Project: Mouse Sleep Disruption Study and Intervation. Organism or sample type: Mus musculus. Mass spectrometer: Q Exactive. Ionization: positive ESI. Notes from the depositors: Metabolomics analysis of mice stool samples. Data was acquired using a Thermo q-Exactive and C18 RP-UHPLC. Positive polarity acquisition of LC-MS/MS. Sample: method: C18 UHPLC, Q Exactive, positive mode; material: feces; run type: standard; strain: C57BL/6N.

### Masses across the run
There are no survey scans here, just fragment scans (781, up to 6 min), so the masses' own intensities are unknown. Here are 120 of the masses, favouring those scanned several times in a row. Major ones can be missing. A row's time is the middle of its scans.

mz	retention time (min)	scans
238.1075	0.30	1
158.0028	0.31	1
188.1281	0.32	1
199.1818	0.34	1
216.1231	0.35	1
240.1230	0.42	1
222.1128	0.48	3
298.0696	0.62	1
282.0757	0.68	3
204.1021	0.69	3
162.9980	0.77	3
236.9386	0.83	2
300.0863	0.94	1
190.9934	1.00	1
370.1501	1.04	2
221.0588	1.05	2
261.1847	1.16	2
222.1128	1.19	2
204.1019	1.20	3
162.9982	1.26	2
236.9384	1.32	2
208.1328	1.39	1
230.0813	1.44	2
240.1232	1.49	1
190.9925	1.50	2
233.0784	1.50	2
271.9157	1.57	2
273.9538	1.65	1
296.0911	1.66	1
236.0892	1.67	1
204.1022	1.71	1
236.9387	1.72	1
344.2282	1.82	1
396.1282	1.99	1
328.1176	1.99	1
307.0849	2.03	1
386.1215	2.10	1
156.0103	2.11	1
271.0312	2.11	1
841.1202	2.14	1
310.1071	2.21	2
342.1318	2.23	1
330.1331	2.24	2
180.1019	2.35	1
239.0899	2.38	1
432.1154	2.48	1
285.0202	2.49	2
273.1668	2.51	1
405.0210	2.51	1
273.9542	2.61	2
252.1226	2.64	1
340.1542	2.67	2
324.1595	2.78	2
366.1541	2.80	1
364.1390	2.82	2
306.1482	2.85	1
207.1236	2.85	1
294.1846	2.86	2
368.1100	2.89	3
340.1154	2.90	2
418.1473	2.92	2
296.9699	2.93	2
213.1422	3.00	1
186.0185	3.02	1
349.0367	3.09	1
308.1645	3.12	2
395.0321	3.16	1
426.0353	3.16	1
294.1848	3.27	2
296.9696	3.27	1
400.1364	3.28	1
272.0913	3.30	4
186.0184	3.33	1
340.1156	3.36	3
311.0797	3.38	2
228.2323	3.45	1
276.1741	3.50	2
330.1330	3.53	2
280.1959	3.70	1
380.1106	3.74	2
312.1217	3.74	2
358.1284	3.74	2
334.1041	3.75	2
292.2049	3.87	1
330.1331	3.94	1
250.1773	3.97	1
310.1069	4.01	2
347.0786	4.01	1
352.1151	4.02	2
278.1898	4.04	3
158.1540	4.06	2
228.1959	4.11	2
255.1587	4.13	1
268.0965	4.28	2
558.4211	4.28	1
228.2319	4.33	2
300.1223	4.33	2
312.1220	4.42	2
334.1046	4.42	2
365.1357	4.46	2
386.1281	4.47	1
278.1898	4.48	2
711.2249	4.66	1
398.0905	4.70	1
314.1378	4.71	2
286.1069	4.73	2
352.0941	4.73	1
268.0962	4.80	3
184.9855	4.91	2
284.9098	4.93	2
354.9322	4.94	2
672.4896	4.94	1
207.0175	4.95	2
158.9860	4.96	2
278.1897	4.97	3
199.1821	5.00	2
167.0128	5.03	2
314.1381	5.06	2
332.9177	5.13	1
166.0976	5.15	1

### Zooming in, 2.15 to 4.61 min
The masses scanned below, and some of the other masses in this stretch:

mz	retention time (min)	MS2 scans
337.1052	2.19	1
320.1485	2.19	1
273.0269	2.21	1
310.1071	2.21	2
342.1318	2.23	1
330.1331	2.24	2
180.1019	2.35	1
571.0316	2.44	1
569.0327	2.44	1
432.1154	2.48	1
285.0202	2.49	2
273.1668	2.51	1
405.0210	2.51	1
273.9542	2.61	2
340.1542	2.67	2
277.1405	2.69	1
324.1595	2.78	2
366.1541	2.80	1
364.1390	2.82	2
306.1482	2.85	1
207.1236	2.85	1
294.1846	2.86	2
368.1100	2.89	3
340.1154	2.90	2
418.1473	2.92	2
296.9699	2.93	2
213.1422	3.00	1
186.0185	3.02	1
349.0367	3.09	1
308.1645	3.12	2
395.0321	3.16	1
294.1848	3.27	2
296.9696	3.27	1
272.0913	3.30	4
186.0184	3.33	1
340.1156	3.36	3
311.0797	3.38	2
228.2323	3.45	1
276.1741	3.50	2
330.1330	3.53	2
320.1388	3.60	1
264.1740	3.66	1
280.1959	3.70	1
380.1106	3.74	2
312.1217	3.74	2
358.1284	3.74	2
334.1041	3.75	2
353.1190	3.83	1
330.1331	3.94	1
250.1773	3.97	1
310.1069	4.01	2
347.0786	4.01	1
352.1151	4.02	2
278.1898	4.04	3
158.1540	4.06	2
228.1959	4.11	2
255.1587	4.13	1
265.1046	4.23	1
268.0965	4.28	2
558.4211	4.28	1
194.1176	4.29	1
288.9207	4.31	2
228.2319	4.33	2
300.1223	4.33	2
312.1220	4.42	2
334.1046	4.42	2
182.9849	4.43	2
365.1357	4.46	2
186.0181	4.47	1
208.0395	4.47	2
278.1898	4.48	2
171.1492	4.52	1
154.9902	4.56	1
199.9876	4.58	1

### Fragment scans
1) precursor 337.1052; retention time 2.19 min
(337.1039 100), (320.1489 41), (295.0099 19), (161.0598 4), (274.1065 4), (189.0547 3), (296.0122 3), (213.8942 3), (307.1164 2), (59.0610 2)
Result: Composition C18H18NaO5+; not identified further. Another ion of the same compound would help confirm this.

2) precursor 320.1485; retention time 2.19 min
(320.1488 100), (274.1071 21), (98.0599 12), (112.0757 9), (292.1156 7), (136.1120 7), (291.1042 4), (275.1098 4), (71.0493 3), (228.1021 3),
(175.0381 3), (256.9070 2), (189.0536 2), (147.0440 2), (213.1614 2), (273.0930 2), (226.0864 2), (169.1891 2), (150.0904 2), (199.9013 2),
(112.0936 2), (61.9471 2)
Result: Likely formula C17H21NO5 ([M+H]+, ion C17H22NO5+). A better scan would help confirm this. Estimated probability 0.86.
Peak assignments:
m/z 71.0493 C4H7O+
m/z 98.0599 C5H8NO+
m/z 112.0757 C6H10NO+
m/z 136.1120 C9H14N+
m/z 147.0440 C9H7O2+
m/z 150.0904 C9H12NO+
m/z 175.0381 C10H7O3+
m/z 189.0536 C11H9O3+
m/z 226.0864 C14H12NO2+
m/z 228.1021 C14H14NO2+ (C3H8O3 lost)
m/z 274.1071 C15H16NO4+ (C2H6O lost)
m/z 320.1488 C17H22NO5+ precursor

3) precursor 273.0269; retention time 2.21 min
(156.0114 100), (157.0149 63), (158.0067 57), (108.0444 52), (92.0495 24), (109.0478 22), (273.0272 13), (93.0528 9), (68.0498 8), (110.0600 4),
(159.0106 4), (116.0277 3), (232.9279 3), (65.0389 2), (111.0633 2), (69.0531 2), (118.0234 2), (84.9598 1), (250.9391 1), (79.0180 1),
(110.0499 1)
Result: Unassigned.

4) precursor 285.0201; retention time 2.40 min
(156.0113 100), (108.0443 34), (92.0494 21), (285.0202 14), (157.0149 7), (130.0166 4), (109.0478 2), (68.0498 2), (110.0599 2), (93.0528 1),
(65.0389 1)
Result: Putatively Sulfachloropyridazine (C10H9ClN4O2S, [M+H]+): Nc1ccc(S(=O)(=O)Nc2ccc(Cl)nn2)cc1 Could also be Sulfaclozine (Nc1ccc(S(=O)(=O)Nc2cncc(Cl)n2)cc1).
Peak assignments:
m/z 65.0389 C5H5+
m/z 68.0498 C4H6N+
m/z 92.0494 C6H6N+
m/z 108.0443 C6H6NO+
m/z 110.0599 C6H8NO+
m/z 130.0166 C4H5ClN3+
m/z 156.0113 C6H6NO2S+
m/z 285.0202 C10H10ClN4O2S+ precursor

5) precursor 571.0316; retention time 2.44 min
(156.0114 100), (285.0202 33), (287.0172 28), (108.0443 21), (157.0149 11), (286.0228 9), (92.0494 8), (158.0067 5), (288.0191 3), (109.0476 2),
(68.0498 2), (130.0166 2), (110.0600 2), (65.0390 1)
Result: Tentative composition C20H19Cl2N8O4S2+. What was isolated is the M+2 isotope of that ion. Estimated probability 0.65.

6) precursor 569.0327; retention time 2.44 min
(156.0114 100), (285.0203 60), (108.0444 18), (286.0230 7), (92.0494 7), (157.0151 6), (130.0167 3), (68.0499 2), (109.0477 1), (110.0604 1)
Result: Comes out with scan 4, and the two masses fit one molecule, C10H9ClN4O2S, as [M+H]+ there and [2M+H]+ here. That would make the ion C20H19Cl2N8O4S2+.
Peak assignments:
m/z 92.0494 C6H6N+
m/z 108.0444 C6H6NO+

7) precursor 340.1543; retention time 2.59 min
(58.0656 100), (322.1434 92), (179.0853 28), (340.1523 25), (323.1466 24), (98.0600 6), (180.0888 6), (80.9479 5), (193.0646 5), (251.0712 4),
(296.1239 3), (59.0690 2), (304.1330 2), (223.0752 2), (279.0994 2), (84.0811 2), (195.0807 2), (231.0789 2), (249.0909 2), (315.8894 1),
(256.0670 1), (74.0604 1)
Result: Composition C20H22NO4+; not identified further. Estimated probability 0.97.
Peak assignments:
m/z 58.0656 C3H8N+
m/z 98.0600 C5H8NO+
m/z 179.0853 C14H11+
m/z 193.0646 C14H9O+
m/z 322.1434 C20H20NO3+ (H2O lost)
m/z 340.1523 C20H22NO4+ precursor

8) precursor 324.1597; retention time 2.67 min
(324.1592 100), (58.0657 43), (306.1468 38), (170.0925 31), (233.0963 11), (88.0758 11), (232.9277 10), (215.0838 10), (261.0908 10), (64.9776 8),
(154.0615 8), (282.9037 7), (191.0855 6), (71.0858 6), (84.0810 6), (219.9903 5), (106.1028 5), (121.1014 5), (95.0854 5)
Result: Likely formula C20H21NO3 ([M+H]+, ion C20H22NO3+). Estimated probability 0.75.
Peak assignments:
m/z 58.0657 C3H8N+
m/z 71.0858 C5H11+
m/z 84.0810 C5H10N+
m/z 88.0758 C4H10NO+
m/z 95.0854 C7H11+
m/z 121.1014 C9H13+
m/z 154.0615 C8H10O3+•
m/z 191.0855 C15H11+
m/z 233.0963 C17H13O+ (C3H9NO2 lost)
m/z 261.0908 C18H13O2+
m/z 306.1468 C20H20NO2+ (H2O lost)
m/z 324.1592 C20H22NO3+ precursor

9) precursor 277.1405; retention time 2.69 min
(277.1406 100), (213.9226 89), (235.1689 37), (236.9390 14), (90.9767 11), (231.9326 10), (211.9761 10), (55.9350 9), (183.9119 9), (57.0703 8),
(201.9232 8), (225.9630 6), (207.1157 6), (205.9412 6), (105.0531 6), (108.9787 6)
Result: Reads as inorganic or metal-containing ion. Estimated probability 0.80.

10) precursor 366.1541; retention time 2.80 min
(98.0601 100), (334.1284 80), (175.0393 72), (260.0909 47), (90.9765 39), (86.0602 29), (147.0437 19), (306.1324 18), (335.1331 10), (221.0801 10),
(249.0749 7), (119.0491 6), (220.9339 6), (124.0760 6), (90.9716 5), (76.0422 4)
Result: Likely formula C18H23NO7 ([M+H]+, ion C18H24NO7+). Estimated probability 0.93.
Peak assignments:
m/z 86.0602 C4H8NO+
m/z 98.0601 C5H8NO+
m/z 119.0491 C8H7O+
m/z 124.0760 C7H10NO+
m/z 147.0437 C9H7O2+
m/z 175.0393 C10H7O3+
m/z 221.0801 C12H13O4+
m/z 249.0749 C13H13O5+
m/z 260.0909 C14H14NO4+
m/z 306.1324 C16H20NO5+ (C2H4O2 lost)
m/z 334.1284 C17H20NO6+ (CH4O lost)

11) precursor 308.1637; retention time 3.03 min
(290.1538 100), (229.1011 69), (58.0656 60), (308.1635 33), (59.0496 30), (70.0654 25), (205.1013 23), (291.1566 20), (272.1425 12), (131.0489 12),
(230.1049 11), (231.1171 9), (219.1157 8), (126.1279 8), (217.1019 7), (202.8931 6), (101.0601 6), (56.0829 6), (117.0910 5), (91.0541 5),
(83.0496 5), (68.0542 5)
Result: Likely formula C20H21NO2 ([M+H]+, ion C20H22NO2+). Estimated probability 0.96. Likely class: Dibenzocycloheptenes.
Peak assignments:
m/z 58.0656 C3H8N+
m/z 59.0496 C3H7O+
m/z 70.0654 C4H8N+
m/z 83.0496 C5H7O+
m/z 91.0541 C7H7+
m/z 101.0601 C5H9O2+
m/z 117.0910 C6H13O2+
m/z 126.1279 C8H16N+
m/z 131.0489 C9H7O+
m/z 205.1013 C16H13+
m/z 217.1019 C17H13+ (C3H9NO2 lost)
m/z 219.1157 C17H15+ (C3H7NO2 lost)
m/z 229.1011 C18H13+
m/z 231.1171 C18H15+ (C2H7NO2 lost)
m/z 272.1425 C20H18N+ (2 H2O lost)
m/z 290.1538 C20H20NO+ (H2O lost)
m/z 308.1635 C20H22NO2+ precursor

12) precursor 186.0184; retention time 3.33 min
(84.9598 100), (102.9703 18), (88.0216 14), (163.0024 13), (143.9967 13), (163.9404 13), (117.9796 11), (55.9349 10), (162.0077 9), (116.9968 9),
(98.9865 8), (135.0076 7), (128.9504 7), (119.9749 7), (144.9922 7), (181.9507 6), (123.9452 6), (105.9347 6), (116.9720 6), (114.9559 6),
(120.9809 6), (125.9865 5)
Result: Reads as calcium adduct ion (CaC4H8N3O3+). Estimated probability 0.61.

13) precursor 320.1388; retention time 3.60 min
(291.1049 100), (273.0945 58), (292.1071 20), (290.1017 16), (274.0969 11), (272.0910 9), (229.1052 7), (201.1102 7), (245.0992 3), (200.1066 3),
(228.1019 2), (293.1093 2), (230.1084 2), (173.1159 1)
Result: Tentative composition C19H18N3O2+. Much of the strong signal is not assigned to this ion.

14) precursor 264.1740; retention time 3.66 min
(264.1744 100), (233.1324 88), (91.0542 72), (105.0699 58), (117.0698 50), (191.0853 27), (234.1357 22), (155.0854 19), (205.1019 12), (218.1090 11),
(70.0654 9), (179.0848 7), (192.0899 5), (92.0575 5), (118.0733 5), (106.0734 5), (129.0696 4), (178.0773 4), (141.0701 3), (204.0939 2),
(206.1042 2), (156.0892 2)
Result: [M+H]+, C19H21N, CNCCC=C1c2ccccc2CCc2ccccc21, Nortriptyline [level 2].
Peak assignments:
m/z 70.0654 C4H8N+
m/z 91.0542 C7H7+ benzyl/tropylium
m/z 105.0699 C8H9+
m/z 117.0698 C9H9+
m/z 129.0696 C10H9+
m/z 141.0701 C11H9+
m/z 155.0854 C12H11+
m/z 179.0848 C14H11+ (C5H11N lost)
m/z 191.0853 C15H11+ (C4H11N lost)
m/z 205.1019 C16H13+ (*C=C1c2ccccc2CCc2ccccc21)
m/z 218.1090 C17H14+•
m/z 233.1324 C18H17+ (CH5N lost)
m/z 264.1744 C19H22N+ precursor

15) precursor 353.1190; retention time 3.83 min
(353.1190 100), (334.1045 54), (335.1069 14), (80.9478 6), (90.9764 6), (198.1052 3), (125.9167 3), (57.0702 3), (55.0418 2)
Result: Candidate ion formulas, none certain: C19H15F2N4O+, score 0.32.

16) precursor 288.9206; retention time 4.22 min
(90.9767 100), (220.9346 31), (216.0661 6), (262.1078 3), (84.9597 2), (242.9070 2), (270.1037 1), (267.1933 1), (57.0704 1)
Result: Reads as inorganic or metal-containing ion. Estimated probability 0.80.

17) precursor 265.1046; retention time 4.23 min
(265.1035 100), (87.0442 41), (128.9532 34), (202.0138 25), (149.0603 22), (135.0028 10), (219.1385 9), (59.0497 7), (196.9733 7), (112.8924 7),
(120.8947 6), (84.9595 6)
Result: Not annotated.

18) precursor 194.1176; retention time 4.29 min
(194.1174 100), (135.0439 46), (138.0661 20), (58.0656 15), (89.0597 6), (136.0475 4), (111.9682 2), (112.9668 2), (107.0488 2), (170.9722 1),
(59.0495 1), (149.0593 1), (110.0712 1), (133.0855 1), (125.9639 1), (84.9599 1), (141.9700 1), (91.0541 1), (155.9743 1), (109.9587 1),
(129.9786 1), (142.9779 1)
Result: Tentatively (4-carboxyphenyl)methyl-trimethylazanium, C[N+](C)(C)Cc1ccc(C(=O)O)cc1 (C11H16NO2, [M]+). Estimated probability 0.54.
Peak assignments:
m/z 58.0656 C3H8N+
m/z 135.0439 C8H7O2+ (C3H9N lost)
m/z 194.1174 C11H16NO2+ precursor
Structure candidates for C11H16NO2 [M]+, most likely first:
0.54 (4-carboxyphenyl)methyl-trimethylazanium, C[N+](C)(C)Cc1ccc(C(=O)O)cc1
0.06 (3-carboxyphenyl)methyl-trimethylazanium, C[N+](C)(C)Cc1cccc(C(=O)O)c1
0.40 none of these

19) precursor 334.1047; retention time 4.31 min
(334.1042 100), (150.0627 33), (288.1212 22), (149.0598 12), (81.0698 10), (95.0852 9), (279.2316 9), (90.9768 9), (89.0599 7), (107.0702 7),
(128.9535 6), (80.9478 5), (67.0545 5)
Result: Tentative composition C18H17NNaO4+. Another ion of the same compound would help confirm this.

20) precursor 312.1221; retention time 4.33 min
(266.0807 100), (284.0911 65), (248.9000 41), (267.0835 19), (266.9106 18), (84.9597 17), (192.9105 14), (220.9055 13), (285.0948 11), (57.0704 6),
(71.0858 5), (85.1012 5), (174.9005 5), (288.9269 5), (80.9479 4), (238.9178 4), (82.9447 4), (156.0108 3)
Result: Likely formula C18H17NO4 ([M+H]+, ion C18H18NO4+). A better scan would help confirm this. Estimated probability 0.86.
Peak assignments:
m/z 57.0704 C4H9+
m/z 71.0858 C5H11+
m/z 266.0807 C16H12NO3+ (C2H6O lost)
m/z 284.0911 C16H14NO4+ (C2H4 lost)

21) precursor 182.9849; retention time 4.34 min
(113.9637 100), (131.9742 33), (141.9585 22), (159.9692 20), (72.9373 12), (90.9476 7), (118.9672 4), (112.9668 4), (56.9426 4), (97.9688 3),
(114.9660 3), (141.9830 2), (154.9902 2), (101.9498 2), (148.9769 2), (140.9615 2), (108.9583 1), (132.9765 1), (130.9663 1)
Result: Reads as inorganic or metal-containing ion. Estimated probability 0.80.

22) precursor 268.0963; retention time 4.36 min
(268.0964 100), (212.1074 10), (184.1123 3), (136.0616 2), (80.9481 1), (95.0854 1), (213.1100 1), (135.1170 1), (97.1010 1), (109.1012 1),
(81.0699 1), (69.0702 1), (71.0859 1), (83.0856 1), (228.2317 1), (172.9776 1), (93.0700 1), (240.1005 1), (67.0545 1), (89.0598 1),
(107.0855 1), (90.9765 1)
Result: Tentative composition C16H14NO3+. Estimated probability 0.89.
Peak assignments:
m/z 67.0545 C5H7+
m/z 81.0699 C6H9+
m/z 93.0700 C7H9+
m/z 184.1123 C13H14N+ (C3O3 lost)
m/z 212.1074 C14H14NO+ (C2O2 lost)
m/z 240.1005 C15H14NO2+ (CO lost)
m/z 268.0964 C16H14NO3+ precursor

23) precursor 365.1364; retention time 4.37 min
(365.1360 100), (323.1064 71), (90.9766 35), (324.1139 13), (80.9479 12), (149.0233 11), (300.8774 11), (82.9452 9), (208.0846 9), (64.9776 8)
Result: Tentative composition C20H22NaO5+. A better scan would help confirm this. Much of the strong signal is not assigned to this ion.

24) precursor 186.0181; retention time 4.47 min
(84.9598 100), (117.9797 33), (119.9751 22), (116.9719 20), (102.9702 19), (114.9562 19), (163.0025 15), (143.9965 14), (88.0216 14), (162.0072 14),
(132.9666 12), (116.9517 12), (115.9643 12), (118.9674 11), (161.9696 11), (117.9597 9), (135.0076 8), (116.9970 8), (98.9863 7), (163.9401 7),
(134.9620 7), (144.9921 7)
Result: Reads as calcium adduct ion (CaC4H8N3O3+). Estimated probability 0.61.

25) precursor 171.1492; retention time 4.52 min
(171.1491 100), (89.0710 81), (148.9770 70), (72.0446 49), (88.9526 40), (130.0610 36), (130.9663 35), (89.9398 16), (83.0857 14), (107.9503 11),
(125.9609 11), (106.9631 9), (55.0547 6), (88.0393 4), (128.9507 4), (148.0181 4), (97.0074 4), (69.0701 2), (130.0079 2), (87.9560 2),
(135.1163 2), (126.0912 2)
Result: Likely 3-Cyclohexyl-1,1-dimethylurea, CN(C)C(=O)NC1CCCCC1 (C9H18N2O, [M+H]+).

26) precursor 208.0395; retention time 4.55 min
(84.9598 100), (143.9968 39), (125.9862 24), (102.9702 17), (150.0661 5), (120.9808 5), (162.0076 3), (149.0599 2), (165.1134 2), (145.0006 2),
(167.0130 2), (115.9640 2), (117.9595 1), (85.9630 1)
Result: Reads as calcium adduct ion (CaC7H10N3O2+). Estimated probability 0.80.

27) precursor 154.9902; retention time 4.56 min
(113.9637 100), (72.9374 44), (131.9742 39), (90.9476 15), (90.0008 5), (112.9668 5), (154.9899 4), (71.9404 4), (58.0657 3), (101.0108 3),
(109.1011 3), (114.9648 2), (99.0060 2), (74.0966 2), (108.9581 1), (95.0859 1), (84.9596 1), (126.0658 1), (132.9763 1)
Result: Reads as inorganic or metal-containing ion. Estimated probability 0.80.

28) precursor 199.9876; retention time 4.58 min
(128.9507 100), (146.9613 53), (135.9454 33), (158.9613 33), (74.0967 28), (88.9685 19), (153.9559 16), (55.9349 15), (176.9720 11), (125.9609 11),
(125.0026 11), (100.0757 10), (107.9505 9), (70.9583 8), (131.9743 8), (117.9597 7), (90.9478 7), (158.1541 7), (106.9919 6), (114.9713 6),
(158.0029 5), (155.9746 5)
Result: Reads as inorganic or metal-containing ion. Estimated probability 0.80.

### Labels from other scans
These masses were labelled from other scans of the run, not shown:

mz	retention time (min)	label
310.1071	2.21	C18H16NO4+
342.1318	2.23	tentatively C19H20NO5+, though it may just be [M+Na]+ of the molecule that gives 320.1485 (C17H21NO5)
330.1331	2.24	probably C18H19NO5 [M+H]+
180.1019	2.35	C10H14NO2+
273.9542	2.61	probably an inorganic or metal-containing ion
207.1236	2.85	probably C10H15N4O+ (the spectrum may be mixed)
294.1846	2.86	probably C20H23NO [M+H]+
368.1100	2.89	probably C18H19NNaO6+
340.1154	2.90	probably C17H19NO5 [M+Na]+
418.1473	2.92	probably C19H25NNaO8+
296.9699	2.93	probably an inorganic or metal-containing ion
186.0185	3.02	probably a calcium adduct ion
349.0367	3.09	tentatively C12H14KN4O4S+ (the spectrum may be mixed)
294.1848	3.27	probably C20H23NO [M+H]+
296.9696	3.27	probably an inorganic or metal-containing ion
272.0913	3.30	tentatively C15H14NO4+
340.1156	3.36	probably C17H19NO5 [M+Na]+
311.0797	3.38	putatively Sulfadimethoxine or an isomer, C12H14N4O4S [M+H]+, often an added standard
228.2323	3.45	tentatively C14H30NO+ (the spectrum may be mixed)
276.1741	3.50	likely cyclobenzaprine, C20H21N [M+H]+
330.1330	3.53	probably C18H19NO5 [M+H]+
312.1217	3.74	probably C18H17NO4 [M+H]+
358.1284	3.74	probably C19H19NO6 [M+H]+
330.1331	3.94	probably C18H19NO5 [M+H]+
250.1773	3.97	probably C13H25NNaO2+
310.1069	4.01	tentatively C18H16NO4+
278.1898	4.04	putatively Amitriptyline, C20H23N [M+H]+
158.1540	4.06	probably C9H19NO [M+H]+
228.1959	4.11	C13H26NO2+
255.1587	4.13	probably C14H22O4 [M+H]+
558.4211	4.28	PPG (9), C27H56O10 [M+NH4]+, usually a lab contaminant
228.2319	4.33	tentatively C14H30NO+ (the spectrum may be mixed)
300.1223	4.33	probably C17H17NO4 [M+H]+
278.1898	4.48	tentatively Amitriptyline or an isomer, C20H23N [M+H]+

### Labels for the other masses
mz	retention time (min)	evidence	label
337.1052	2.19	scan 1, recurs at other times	probably C18H18NaO5+ (perhaps background, or a peak's tail)
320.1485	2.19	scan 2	probably C17H21NO5 [M+H]+
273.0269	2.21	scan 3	unassigned
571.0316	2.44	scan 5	perhaps an isotope peak of C20H19Cl2N8O4S2+
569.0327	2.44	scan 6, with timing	probably [2M+H]+ of the molecule that gives 285.0202 (putatively Sulfachloropyridazine or an isomer), often an added standard
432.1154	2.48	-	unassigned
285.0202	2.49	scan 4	putatively Sulfachloropyridazine or an isomer, C10H9ClN4O2S [M+H]+, often an added standard
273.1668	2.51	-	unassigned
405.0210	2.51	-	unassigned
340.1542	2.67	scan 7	C20H22NO4+
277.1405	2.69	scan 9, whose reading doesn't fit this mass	unassigned
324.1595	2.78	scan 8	probably C20H21NO3 [M+H]+
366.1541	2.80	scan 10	probably C18H23NO7 [M+H]+
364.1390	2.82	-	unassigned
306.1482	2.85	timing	probably [M+H-H2O]+ of the molecule that gives 324.1595 (C20H21NO3)
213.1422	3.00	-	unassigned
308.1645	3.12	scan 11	probably C20H21NO2 [M+H]+
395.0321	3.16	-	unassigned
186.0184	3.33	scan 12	probably a calcium adduct ion
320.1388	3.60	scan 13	tentatively C19H18N3O2+ (the spectrum may be mixed)
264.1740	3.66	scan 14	putatively Nortriptyline, C19H21N [M+H]+
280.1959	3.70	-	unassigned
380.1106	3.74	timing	probably [M+Na]+ of the molecule that gives 358.1284 (C19H19NO6)
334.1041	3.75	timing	probably [M+Na]+ of the molecule that gives 312.1217 (C18H17NO4)
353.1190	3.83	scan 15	unassigned
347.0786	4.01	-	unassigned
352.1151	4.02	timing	probably [M+Na]+ of the molecule that gives 330.1331 (C18H19NO5)
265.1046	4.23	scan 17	unassigned
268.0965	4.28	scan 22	tentatively C16H14NO3+
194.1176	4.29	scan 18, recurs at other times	tentatively (4-carboxyphenyl)methyl-trimethylazanium, C11H16NO2 [M]+, usually a lab contaminant (perhaps background, or a peak's tail)
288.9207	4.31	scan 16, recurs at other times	probably an inorganic or metal-containing ion (perhaps background, or a peak's tail)
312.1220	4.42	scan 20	probably C18H17NO4 [M+H]+
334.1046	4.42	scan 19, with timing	probably [M+Na]+ of the molecule that gives 312.1220 (C18H17NO4)
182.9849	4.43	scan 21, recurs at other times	probably an inorganic or metal-containing ion (perhaps background, or a peak's tail)
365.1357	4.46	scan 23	tentatively C20H22NaO5+ (the spectrum may be mixed)
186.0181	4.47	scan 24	probably a calcium adduct ion
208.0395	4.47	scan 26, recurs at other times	probably a calcium adduct ion (perhaps background, or a peak's tail)
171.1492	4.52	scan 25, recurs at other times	likely 3-Cyclohexyl-1,1-dimethylurea, C9H18N2O [M+H]+ (perhaps background, or a peak's tail)
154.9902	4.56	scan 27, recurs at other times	probably an inorganic or metal-containing ion (perhaps background, or a peak's tail)
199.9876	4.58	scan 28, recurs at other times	probably an inorganic or metal-containing ion (perhaps background, or a peak's tail)

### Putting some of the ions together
- At 2.49 min, 2 masses probably come from one molecule, putatively Sulfachloropyridazine or an isomer (C10H9ClN4O2S), often an added standard: 285.0202 [M+H]+ and 569.0327 [2M+H]+.
- At 2.78 min, 2 masses probably come from one molecule, C20H21NO3: 324.1595 [M+H]+ and 306.1482 [M+H-H2O]+.
- At 3.74 min, 2 masses probably come from one molecule, C18H17NO4: 312.1217 [M+H]+ and 334.1041 [M+Na]+.
- At 3.74 min, 2 masses probably come from one molecule, C19H19NO6: 358.1284 [M+H]+ and 380.1106 [M+Na]+.
- At 3.94 min, 2 masses probably come from one molecule, C18H19NO5: 330.1331 [M+H]+ and 352.1151 [M+Na]+.
- At 4.42 min, 2 masses probably come from one molecule, C18H17NO4: 312.1220 [M+H]+ and 334.1046 [M+Na]+.